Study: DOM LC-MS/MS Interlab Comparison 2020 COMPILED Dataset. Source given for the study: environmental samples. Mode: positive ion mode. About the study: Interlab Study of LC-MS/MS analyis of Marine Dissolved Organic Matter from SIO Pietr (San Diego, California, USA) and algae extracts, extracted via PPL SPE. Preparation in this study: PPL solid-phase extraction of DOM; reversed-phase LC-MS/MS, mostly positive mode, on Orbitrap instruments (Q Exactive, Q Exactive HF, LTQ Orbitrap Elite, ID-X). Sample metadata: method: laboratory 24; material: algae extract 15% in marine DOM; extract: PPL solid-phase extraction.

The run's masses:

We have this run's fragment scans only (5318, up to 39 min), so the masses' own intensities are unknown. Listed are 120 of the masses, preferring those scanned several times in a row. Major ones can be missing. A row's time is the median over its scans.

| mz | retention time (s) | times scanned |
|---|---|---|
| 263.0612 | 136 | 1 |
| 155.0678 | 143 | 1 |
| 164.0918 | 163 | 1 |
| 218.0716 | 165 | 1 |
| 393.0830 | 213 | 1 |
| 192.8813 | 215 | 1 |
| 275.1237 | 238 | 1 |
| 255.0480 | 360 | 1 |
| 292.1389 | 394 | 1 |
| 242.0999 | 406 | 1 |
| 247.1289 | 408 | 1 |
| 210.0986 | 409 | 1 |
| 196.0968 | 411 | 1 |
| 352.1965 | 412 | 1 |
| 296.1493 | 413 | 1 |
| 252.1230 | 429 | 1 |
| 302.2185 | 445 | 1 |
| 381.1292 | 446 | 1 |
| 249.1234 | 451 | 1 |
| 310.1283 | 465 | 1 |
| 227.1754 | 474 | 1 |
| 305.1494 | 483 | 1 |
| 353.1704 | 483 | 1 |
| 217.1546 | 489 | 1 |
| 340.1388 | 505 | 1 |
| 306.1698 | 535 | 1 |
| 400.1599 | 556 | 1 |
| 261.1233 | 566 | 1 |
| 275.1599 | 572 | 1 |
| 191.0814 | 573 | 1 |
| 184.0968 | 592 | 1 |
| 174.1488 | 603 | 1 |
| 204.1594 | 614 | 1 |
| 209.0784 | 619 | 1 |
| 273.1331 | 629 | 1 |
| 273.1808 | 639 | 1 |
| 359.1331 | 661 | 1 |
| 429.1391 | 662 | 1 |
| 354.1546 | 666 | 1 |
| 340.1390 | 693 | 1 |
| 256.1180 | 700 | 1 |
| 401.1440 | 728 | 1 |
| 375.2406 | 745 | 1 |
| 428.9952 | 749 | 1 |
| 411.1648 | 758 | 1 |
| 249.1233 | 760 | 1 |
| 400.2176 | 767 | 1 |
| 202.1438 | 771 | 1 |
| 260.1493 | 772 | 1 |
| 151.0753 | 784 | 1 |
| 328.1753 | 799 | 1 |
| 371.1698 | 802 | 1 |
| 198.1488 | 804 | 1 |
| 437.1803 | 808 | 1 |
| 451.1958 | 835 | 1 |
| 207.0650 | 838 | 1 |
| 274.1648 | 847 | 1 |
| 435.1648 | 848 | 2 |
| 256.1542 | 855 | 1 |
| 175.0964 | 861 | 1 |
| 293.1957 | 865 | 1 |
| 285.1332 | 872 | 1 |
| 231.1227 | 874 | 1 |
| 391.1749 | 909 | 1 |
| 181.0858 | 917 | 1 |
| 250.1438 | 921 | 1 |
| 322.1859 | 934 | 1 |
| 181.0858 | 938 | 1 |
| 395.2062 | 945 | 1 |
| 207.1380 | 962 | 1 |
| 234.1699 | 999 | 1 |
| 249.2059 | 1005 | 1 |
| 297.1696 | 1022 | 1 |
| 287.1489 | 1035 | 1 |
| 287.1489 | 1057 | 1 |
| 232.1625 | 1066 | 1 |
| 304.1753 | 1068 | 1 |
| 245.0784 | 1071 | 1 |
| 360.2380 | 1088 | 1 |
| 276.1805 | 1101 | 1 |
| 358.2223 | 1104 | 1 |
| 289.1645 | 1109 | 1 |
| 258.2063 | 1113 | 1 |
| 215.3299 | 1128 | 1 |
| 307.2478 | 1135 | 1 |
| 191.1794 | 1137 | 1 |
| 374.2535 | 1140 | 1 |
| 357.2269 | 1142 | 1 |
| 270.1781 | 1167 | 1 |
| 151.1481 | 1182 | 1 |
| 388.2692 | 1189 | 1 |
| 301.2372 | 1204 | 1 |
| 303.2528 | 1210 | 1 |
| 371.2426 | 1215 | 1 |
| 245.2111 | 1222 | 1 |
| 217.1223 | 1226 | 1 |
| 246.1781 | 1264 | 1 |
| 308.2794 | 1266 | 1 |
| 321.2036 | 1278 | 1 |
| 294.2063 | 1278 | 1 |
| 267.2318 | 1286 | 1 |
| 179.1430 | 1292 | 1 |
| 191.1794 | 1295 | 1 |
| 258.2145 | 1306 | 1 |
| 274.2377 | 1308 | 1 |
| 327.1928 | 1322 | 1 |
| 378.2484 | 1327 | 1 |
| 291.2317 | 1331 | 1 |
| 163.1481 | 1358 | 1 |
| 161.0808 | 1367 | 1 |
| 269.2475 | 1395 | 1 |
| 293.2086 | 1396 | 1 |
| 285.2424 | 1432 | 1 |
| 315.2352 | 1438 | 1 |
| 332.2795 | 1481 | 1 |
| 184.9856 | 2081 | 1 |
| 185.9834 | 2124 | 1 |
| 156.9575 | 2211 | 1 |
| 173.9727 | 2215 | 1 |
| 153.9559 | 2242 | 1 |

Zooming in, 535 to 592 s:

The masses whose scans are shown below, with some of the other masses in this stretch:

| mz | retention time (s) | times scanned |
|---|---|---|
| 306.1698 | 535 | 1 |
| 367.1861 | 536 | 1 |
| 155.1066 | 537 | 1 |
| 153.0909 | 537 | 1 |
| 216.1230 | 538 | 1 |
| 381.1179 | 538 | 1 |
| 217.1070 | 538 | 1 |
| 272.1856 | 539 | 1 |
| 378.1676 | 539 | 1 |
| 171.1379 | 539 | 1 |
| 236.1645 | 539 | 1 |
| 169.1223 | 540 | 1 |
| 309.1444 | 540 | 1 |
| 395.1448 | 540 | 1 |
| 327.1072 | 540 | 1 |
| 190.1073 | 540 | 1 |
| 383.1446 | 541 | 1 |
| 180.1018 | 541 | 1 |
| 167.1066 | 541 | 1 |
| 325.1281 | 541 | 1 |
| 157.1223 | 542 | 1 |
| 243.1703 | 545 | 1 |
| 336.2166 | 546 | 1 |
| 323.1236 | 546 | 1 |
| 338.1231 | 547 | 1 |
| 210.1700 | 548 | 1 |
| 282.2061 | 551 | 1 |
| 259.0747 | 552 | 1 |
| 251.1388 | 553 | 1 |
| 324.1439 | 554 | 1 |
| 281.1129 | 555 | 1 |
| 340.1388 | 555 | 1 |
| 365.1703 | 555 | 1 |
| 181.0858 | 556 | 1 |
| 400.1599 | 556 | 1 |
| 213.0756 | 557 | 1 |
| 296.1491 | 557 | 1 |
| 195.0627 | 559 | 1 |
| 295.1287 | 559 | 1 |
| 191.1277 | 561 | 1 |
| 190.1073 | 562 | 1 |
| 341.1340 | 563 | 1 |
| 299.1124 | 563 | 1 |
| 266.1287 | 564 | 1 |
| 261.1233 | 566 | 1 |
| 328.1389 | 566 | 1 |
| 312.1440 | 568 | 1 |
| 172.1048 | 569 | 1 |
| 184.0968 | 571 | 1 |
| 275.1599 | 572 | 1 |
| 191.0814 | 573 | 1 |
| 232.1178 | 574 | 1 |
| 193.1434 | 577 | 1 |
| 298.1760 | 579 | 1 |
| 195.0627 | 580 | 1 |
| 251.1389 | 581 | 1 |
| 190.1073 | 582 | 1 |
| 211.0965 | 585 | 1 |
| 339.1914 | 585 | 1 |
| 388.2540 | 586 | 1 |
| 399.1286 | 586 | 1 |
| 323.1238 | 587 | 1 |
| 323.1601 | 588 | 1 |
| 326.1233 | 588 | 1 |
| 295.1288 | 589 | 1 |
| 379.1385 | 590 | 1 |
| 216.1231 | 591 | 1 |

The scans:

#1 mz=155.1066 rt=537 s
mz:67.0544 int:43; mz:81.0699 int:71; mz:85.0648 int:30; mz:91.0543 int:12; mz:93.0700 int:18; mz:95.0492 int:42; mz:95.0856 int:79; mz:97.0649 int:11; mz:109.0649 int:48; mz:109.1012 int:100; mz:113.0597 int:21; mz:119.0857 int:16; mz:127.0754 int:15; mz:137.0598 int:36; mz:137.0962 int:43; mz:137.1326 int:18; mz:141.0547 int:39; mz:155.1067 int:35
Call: C9H15O2+; most likely C9H14O2 as [M+H]+. No structure assigned. Estimated probability 0.82.
Ranked candidates for C9H14O2 [M+H]+: 5-pent-1-enyloxolan-2-one, CCCC=CC1CCC(=O)O1: 0.18; not listed: 0.82
Peak assignments: 67.0544 = C5H7+ (loss of C4H8O2); 81.0699 = C6H9+ (loss of C3H6O2); 85.0648 = C5H9O+ (loss of C4H6O); 91.0543 = C7H7+; 93.0700 = C7H9+ (loss of C2H6O2); 95.0492 = C6H7O+ (loss of C3H8O); 95.0856 = C7H11+ (loss of C2H4O2); 97.0649 = C6H9O+ (loss of C3H6O); 109.0649 = C7H9O+ (loss of C2H6O); 109.1012 = C8H13+ (loss of CH2O2); 113.0597 = C6H9O2+ (loss of C3H6); 119.0857 = C9H11+ (loss of 2 H2O); 127.0754 = C7H11O2+ (loss of C2H4); 137.0962 = C9H13O+ (loss of H2O); 155.1067 = C9H15O2+ (precursor)

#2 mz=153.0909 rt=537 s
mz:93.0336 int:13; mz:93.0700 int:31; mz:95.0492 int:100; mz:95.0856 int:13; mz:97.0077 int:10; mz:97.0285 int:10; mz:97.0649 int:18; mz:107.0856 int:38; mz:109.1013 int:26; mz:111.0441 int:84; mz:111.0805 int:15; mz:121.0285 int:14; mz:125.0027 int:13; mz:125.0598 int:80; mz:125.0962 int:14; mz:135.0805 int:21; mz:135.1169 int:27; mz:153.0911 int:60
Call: Ion formula C9H13O2+; adduct and structure open. Estimated probability 1.00.
Peak assignments: 93.0336 = C6H5O+ (loss of C3H8O); 93.0700 = C7H9+ (loss of C2H4O2); 95.0492 = C6H7O+ (loss of C3H6O); 95.0856 = C7H11+ (loss of C2H2O2); 97.0285 = C5H5O2+ (loss of C4H8); 97.0649 = C6H9O+ (loss of C3H4O); 107.0856 = C8H11+ (loss of CH2O2); 109.1013 = C8H13+ (loss of CO2); 111.0441 = C6H7O2+ (loss of C3H6); 111.0805 = C7H11O+ (loss of C2H2O); 125.0598 = C7H9O2+ (loss of C2H4); 125.0962 = C8H13O+ (loss of CO); 135.0805 = C9H11O+ (loss of H2O); 153.0911 = C9H13O2+ (precursor)

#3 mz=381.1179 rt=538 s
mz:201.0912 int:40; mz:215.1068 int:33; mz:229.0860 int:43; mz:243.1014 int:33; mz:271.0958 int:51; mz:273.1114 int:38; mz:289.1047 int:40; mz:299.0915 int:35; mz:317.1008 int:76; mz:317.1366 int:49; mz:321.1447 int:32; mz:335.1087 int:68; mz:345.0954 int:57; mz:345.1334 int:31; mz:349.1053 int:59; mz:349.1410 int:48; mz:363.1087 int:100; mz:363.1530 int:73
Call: C18H21O9+; most likely C18H20O9 as [M+H]+. No structure assigned. Estimated probability 0.86.
Peak assignments: 201.0912 = C13H13O2+; 215.1068 = C14H15O2+; 229.0860 = C14H13O3+; 243.1014 = C15H15O3+; 271.0958 = C16H15O4+; 273.1114 = C16H17O4+; 299.0915 = C17H15O5+; 363.1087 = C18H19O8+ (loss of H2O)

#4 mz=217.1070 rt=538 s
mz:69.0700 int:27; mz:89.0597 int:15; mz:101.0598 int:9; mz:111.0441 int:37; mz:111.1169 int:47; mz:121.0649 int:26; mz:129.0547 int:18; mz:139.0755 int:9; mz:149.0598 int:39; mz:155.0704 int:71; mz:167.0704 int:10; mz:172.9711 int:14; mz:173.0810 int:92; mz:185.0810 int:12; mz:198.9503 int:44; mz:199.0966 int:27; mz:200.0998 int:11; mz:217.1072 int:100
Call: Ion formula C10H17O5+; adduct and structure open. Estimated probability 0.96.
Peak assignments: 69.0700 = C5H9+; 89.0597 = C4H9O2+; 101.0598 = C5H9O2+; 111.0441 = C6H7O2+; 111.1169 = C8H15+; 121.0649 = C8H9O+; 129.0547 = C6H9O3+ (loss of C4H8O2); 139.0755 = C8H11O2+ (loss of C2H6O3); 149.0598 = C9H9O2+; 155.0704 = C8H11O3+ (loss of C2H6O2); 167.0704 = C9H11O3+; 173.0810 = C8H13O4+ (loss of C2H4O); 185.0810 = C9H13O4+ (loss of CH4O); 199.0966 = C10H15O4+ (loss of H2O); 217.1072 = C10H17O5+ (precursor)

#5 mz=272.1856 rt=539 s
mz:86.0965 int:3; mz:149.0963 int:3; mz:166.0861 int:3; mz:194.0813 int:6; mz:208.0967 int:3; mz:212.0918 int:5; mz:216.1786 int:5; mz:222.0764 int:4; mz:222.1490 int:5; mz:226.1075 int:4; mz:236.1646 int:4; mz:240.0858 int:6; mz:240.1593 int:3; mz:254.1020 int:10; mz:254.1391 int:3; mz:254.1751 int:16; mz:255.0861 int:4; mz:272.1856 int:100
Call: Tentative composition C14H26NO4+. This scan alone may not settle the call.

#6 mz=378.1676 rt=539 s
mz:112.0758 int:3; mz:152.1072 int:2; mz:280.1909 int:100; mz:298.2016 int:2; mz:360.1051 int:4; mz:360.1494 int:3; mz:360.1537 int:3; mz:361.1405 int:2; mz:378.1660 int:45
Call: Neutral losses: H3PO4 to 280.1909. Candidate ion formulas, none certain: C16H29NO7P+, score 0.48.

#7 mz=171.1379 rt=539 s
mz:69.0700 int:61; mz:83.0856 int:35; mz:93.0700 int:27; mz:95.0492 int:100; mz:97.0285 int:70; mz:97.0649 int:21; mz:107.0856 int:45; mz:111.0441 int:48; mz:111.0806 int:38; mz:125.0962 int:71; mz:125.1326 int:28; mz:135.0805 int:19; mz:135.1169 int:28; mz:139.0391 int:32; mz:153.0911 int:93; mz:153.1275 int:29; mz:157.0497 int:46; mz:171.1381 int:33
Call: C10H19O2+; most likely C10H18O2 as [M+H]+. No structure assigned. Estimated probability 0.98.
Peak assignments: 69.0700 = C5H9+; 83.0856 = C6H11+ (loss of C4H8O2); 93.0700 = C7H9+; 97.0649 = C6H9O+ (loss of C4H10O); 107.0856 = C8H11+; 111.0806 = C7H11O+ (loss of C3H8O); 125.0962 = C8H13O+ (loss of C2H6O); 125.1326 = C9H17+ (loss of CH2O2); 135.1169 = C10H15+ (loss of 2 H2O); 153.1275 = C10H17O+ (loss of H2O); 171.1381 = C10H19O2+ (precursor)

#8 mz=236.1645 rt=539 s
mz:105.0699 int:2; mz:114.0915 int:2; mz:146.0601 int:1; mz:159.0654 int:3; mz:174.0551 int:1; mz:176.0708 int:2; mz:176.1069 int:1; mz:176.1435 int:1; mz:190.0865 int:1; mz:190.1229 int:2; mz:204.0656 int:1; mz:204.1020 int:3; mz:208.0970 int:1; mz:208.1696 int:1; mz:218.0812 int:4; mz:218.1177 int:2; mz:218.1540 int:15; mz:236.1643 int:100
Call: Tentative composition C14H22NO2+. The call may need more than this one scan. Estimated probability 0.71.
Peak assignments: 105.0699 = C8H9+; 114.0915 = C6H12NO+; 176.1069 = C11H14NO+ (loss of C3H8O); 176.1435 = C12H18N+ (loss of C2H4O2); 190.1229 = C12H16NO+ (loss of C2H6O); 208.1696 = C13H22NO+ (loss of CO); 218.1540 = C14H20NO+ (loss of H2O); 236.1643 = C14H22NO2+ (precursor)

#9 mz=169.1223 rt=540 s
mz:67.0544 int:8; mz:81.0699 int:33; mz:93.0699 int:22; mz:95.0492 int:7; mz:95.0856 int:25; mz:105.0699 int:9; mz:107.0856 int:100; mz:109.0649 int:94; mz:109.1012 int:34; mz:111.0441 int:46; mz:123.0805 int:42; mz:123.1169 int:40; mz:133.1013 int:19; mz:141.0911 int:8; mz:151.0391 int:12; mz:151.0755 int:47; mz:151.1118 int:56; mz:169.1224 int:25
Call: Ion formula C10H17O2+; adduct and structure open. Estimated probability 1.00.
Peak assignments: 67.0544 = C5H7+; 81.0699 = C6H9+ (loss of C4H8O2); 93.0699 = C7H9+ (loss of C3H8O2); 95.0492 = C6H7O+ (loss of C4H10O); 95.0856 = C7H11+ (loss of C3H6O2); 105.0699 = C8H9+; 107.0856 = C8H11+ (loss of C2H6O2); 109.0649 = C7H9O+ (loss of C3H8O); 109.1012 = C8H13+ (loss of C2H4O2); 111.0441 = C6H7O2+ (loss of C4H10); 123.0805 = C8H11O+ (loss of C2H6O); 123.1169 = C9H15+ (loss of CH2O2); 133.1013 = C10H13+ (loss of 2 H2O); 141.0911 = C8H13O2+ (loss of C2H4); 151.1118 = C10H15O+ (loss of H2O); 169.1224 = C10H17O2+ (precursor)

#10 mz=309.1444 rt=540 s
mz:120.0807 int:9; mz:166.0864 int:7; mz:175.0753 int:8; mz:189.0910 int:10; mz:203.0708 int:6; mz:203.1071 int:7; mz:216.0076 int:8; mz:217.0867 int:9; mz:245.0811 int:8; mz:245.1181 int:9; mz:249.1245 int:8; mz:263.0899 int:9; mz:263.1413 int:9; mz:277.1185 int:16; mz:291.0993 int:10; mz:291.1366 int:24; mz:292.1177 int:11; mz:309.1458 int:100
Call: Tentative composition C15H21N2O5+. Estimated probability 0.76.
Peak assignments: 120.0807 = C8H10N+; 166.0864 = C9H12NO2+; 175.0753 = C11H11O2+; 189.0910 = C12H13O2+; 203.0708 = C12H11O3+; 203.1071 = C13H15O2+; 217.0867 = C13H13O3+ (loss of C2H8N2O2); 245.0811 = C14H13O4+; 249.1245 = C13H17N2O3+ (loss of C2H4O2); 277.1185 = C14H17N2O4+ (loss of CH4O); 292.1177 = C15H18NO5+ (loss of NH3); 309.1458 = C15H21N2O5+ (precursor)

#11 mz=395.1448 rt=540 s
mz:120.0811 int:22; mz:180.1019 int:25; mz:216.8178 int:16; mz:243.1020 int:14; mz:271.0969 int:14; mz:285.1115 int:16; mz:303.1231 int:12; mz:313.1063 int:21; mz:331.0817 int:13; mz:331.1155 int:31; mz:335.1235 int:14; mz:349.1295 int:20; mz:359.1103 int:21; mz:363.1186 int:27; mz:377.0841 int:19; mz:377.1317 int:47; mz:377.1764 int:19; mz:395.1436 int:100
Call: Likely metal adduct ion. Estimated probability 0.67.

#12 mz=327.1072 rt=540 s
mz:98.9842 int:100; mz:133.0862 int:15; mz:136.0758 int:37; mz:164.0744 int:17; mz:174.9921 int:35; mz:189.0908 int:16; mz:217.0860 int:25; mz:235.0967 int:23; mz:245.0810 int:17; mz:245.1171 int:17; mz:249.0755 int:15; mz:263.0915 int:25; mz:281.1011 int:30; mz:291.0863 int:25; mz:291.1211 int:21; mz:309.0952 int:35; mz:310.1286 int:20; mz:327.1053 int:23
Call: C15H19O8+; most likely C15H18O8 as [M+H]+. No structure assigned.

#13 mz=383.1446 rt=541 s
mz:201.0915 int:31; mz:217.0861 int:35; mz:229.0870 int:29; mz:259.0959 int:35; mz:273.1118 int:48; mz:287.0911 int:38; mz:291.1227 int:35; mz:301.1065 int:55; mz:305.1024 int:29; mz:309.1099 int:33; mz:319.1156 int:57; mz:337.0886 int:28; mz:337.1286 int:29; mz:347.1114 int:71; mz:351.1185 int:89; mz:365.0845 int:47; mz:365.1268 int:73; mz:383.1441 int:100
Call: Neutral losses: CH4O to 351.1185.

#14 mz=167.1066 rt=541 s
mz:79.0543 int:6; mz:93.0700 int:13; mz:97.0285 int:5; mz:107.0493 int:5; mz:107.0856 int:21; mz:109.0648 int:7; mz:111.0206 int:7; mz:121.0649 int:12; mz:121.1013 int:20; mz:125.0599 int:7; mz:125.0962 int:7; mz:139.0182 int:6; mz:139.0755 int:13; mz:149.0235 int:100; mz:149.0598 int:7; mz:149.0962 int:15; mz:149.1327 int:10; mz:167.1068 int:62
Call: Ion formula C10H15O2+; adduct and structure open. Possibly formed in the source.

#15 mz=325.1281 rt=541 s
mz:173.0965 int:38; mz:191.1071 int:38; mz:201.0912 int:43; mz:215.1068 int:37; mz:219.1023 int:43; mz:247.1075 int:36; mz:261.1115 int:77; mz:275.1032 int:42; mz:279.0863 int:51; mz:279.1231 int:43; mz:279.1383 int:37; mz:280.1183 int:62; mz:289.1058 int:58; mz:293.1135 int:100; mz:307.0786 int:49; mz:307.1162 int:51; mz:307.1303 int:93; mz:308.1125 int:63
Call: Tentative composition C16H21O7+. The call may need more than this one scan. Estimated probability 0.60.
Peak assignments: 173.0965 = C12H13O+; 191.1071 = C12H15O2+; 201.0912 = C13H13O2+; 215.1068 = C14H15O2+; 219.1023 = C13H15O3+; 261.1115 = C15H17O4+ (loss of CH2O2 + H2O); 279.0863 = C14H15O6+ (loss of C2H6O); 279.1231 = C15H19O5+ (loss of CH2O2)

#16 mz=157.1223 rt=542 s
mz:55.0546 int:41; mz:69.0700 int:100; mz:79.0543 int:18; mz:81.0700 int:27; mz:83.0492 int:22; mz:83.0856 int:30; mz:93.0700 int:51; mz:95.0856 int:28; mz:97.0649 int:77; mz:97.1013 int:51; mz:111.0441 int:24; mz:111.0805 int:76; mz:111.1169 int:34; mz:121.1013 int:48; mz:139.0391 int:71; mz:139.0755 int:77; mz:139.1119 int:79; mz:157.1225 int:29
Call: C9H17O2+; most likely C9H16O2 as [M+H]+. No structure assigned. Estimated probability 0.96.
Peak assignments: 55.0546 = C4H7+; 69.0700 = C5H9+ (loss of C4H8O2); 79.0543 = C6H7+; 81.0700 = C6H9+ (loss of C3H8O2); 83.0492 = C5H7O+ (loss of C4H10O); 83.0856 = C6H11+ (loss of C3H6O2); 93.0700 = C7H9+; 95.0856 = C7H11+ (loss of C2H6O2); 97.0649 = C6H9O+ (loss of C3H8O); 97.1013 = C7H13+ (loss of C2H4O2); 111.0805 = C7H11O+ (loss of C2H6O); 111.1169 = C8H15+ (loss of CH2O2); 121.1013 = C9H13+ (loss of 2 H2O); 139.1119 = C9H15O+ (loss of H2O); 157.1225 = C9H17O2+ (precursor)

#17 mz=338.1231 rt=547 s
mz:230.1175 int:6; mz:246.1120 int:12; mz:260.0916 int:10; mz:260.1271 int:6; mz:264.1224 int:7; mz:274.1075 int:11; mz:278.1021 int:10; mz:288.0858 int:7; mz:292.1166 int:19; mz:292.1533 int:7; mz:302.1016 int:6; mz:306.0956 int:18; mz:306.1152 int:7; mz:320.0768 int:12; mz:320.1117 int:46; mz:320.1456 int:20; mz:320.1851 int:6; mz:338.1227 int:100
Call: Tentative composition C16H20NO7+. Another ion of the same compound would help confirm this.

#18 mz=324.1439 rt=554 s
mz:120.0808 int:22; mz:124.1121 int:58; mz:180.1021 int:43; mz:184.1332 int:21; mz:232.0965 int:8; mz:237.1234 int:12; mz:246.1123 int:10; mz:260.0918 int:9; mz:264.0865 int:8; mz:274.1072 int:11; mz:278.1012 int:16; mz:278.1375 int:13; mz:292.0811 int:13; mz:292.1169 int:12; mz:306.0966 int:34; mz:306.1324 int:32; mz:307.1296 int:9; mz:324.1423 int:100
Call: C16H22NO6+; most likely C16H21NO6 as [M+H]+. No structure assigned. Estimated probability 0.85.
Peak assignments: 120.0808 = C8H10N+; 124.1121 = C8H14N+; 180.1021 = C10H14NO2+; 184.1332 = C10H18NO2+; 232.0965 = C13H14NO3+ (loss of C3H8O3); 246.1123 = C14H16NO3+ (loss of C2H6O3); 260.0918 = C14H14NO4+; 264.0865 = C13H14NO5+ (loss of C3H8O); 274.1072 = C15H16NO4+; 324.1423 = C16H22NO6+ (precursor)

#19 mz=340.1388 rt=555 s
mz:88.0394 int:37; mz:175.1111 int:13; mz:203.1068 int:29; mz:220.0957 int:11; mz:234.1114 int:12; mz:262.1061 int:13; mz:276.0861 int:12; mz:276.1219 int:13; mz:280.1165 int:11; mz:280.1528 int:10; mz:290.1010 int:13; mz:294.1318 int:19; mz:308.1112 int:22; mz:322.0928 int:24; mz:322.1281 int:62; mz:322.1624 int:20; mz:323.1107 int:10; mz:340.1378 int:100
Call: Ion formula C16H22NO7+; adduct and structure open. This scan alone may not settle the call.

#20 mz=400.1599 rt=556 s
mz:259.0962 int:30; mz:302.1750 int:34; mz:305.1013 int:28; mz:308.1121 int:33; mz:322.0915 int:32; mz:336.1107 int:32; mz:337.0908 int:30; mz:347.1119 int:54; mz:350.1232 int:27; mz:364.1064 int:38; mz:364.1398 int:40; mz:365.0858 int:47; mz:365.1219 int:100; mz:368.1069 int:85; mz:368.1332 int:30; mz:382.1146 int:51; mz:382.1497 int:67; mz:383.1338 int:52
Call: Ion formula C18H26NO9+; adduct and structure open. Estimated probability 0.97.
Peak assignments: 259.0962 = C15H15O4+; 305.1013 = C16H17O6+; 308.1121 = C15H18NO6+ (loss of C3H8O3); 322.0915 = C15H16NO7+; 347.1119 = C18H19O7+ (loss of 2 H2O + NH3); 350.1232 = C17H20NO7+; 364.1398 = C18H22NO7+ (loss of 2 H2O); 368.1332 = C17H22NO8+ (loss of CH4O); 382.1497 = C18H24NO8+ (loss of H2O); 383.1338 = C18H23O9+ (loss of NH3)

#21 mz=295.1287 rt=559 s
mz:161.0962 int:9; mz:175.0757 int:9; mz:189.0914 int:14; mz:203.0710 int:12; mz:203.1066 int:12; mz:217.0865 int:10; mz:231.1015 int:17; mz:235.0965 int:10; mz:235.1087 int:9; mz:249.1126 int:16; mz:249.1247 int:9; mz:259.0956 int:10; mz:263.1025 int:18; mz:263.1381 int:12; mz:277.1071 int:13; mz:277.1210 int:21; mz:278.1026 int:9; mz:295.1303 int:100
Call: Tentative composition C14H19N2O5+. Estimated probability 0.68.
Peak assignments: 161.0962 = C11H13O+; 175.0757 = C11H11O2+; 189.0914 = C12H13O2+; 203.0710 = C12H11O3+ (loss of C2H8N2O2); 203.1066 = C13H15O2+ (loss of CH4N2O3); 217.0865 = C13H13O3+ (loss of CH6N2O2); 235.0965 = C13H15O4+ (loss of CH4N2O); 235.1087 = C12H15N2O3+ (loss of C2H4O2); 263.1025 = C13H15N2O4+ (loss of CH4O); 278.1026 = C14H16NO5+ (loss of NH3); 295.1303 = C14H19N2O5+ (precursor)

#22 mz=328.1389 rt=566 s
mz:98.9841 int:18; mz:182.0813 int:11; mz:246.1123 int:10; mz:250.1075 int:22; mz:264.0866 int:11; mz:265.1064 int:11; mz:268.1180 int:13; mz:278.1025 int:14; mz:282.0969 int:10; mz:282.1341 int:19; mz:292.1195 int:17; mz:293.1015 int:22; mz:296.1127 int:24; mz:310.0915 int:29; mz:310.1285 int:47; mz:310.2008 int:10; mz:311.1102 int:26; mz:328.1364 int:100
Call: Neutral losses: H2O to 310.1285, CH4O to 296.1127, H2O + NH3 to 293.1015, CH2O2 to 282.1341.

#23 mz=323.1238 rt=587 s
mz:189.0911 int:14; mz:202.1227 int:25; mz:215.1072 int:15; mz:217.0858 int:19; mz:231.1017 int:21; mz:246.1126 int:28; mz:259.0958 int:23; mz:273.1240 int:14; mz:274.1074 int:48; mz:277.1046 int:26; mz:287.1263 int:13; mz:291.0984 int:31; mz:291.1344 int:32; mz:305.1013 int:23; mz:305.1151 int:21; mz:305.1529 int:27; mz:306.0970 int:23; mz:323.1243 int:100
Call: Ion formula C15H19N2O6+; adduct and structure open. This scan alone may not settle the call. Estimated probability 0.94.
Peak assignments: 189.0911 = C12H13O2+; 202.1227 = C13H16NO+; 215.1072 = C14H15O2+; 217.0858 = C13H13O3+; 231.1017 = C14H15O3+ (loss of CH4N2O3); 246.1126 = C14H16NO3+ (loss of CH3NO3); 291.0984 = C14H15N2O5+ (loss of CH4O); 306.0970 = C15H16NO6+ (loss of NH3); 323.1243 = C15H19N2O6+ (precursor)

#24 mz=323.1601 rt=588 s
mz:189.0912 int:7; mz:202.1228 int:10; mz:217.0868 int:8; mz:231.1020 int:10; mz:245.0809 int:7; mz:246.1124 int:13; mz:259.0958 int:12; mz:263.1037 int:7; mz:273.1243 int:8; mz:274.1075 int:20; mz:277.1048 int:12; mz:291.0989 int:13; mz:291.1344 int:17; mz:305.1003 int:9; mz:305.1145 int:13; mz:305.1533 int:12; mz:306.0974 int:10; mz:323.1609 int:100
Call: Ion formula C16H23N2O5+; adduct and structure open. This scan alone may not settle the call. Estimated probability 0.97.
Peak assignments: 189.0912 = C12H13O2+; 202.1228 = C13H16NO+; 217.0868 = C13H13O3+; 231.1020 = C14H15O3+ (loss of C2H8N2O2); 245.0809 = C14H13O4+; 246.1124 = C14H16NO3+ (loss of C2H7NO2); 259.0958 = C15H15O4+; 263.1037 = C13H15N2O4+ (loss of C3H8O); 273.1243 = C15H17N2O3+; 274.1075 = C15H16NO4+; 291.1344 = C15H19N2O4+ (loss of CH4O); 323.1609 = C16H23N2O5+ (precursor)

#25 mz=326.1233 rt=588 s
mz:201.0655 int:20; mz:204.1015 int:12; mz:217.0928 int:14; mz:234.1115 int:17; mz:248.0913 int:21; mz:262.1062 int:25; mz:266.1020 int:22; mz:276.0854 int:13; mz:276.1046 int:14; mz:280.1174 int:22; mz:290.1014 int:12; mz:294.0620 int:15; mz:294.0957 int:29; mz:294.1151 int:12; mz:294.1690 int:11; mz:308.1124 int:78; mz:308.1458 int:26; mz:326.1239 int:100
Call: Neutral losses: H2O to 308.1124, 2 H2O to 290.1014, CH2O2 to 280.1174, C2H4O2 to 266.1020.

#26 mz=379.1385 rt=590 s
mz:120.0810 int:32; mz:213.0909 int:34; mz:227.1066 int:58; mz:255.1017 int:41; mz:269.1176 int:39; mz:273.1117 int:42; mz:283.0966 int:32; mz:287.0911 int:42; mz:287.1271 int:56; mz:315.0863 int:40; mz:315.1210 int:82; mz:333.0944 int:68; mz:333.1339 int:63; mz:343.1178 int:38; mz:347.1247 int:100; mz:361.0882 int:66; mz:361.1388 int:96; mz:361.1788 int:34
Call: Neutral losses: 2 H2O to 343.1178, CH2O2 to 333.1339. Low-mass fragments fit 120.0810 C8H10N+. Commonly read as 120.0810 (phenylalanine immonium), though other structures fit.

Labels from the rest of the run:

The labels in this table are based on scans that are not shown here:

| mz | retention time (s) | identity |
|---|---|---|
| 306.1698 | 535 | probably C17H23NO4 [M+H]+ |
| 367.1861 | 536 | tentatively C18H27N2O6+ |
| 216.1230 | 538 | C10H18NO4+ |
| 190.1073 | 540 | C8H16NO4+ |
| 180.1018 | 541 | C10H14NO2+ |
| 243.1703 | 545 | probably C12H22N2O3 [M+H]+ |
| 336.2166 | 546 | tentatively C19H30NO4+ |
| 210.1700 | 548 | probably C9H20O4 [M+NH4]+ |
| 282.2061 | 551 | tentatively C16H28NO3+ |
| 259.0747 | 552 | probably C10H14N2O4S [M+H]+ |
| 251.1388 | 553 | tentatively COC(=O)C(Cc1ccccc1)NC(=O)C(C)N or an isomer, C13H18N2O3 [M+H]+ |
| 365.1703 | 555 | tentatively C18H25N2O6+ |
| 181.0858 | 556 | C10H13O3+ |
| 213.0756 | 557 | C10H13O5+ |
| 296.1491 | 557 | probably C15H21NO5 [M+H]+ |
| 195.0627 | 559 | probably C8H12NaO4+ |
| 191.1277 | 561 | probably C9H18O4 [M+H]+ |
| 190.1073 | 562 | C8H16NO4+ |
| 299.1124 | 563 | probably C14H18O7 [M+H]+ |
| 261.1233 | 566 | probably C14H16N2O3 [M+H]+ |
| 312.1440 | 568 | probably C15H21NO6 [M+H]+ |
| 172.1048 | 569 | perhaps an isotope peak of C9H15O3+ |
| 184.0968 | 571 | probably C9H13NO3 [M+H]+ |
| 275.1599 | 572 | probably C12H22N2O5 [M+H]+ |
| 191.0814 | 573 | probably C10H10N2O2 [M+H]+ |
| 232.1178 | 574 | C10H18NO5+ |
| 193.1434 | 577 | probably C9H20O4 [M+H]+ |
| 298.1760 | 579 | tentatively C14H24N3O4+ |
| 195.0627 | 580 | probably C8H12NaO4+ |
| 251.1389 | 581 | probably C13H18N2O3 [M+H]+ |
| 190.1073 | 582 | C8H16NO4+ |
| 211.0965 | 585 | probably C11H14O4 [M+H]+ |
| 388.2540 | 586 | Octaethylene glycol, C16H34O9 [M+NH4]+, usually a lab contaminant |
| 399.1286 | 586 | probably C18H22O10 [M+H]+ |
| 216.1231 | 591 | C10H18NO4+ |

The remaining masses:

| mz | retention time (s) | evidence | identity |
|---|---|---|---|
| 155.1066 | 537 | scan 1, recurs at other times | probably C9H14O2 [M+H]+ (perhaps background, or a peak's tail) |
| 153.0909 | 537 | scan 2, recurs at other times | C9H13O2+ (perhaps background, or a peak's tail) |
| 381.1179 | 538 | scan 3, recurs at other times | probably C18H20O9 [M+H]+ (perhaps background, or a peak's tail) |
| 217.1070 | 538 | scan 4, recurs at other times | C10H17O5+ (perhaps background, or a peak's tail) |
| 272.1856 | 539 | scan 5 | tentatively C14H26NO4+ |
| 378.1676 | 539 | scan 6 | no label |
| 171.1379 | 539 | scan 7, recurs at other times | probably C10H18O2 [M+H]+ (perhaps background, or a peak's tail) |
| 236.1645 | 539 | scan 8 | tentatively C14H22NO2+ |
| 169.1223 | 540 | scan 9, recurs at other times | C10H17O2+ (perhaps background, or a peak's tail) |
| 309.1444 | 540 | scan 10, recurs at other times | tentatively C15H21N2O5+ (perhaps background, or a peak's tail) |
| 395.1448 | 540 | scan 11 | probably a metal adduct ion |
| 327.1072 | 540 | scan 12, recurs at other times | probably C15H18O8 [M+H]+ (perhaps background, or a peak's tail) |
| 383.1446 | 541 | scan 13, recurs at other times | no label (perhaps background, or a peak's tail) |
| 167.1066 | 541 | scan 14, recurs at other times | probably C10H15O2+ (perhaps background, or a peak's tail) |
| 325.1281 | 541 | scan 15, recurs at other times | tentatively C16H21O7+ (perhaps background, or a peak's tail) |
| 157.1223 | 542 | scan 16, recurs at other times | probably C9H16O2 [M+H]+ (perhaps background, or a peak's tail) |
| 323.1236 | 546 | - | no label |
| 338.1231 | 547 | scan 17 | tentatively C16H20NO7+ |
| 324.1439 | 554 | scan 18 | probably C16H21NO6 [M+H]+ |
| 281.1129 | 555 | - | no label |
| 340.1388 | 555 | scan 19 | probably C16H22NO7+ |
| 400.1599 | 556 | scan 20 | C18H26NO9+ |
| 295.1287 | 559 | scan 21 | tentatively C14H19N2O5+ |
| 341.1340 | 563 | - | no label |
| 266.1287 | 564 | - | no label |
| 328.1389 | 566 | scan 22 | no label |
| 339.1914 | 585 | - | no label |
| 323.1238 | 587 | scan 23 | probably C15H19N2O6+ |
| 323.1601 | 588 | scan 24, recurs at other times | probably C16H23N2O5+ (perhaps background, or a peak's tail) |
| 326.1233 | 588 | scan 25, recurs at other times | no label (perhaps background, or a peak's tail) |
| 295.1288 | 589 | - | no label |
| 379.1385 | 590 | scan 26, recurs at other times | no label (perhaps background, or a peak's tail) |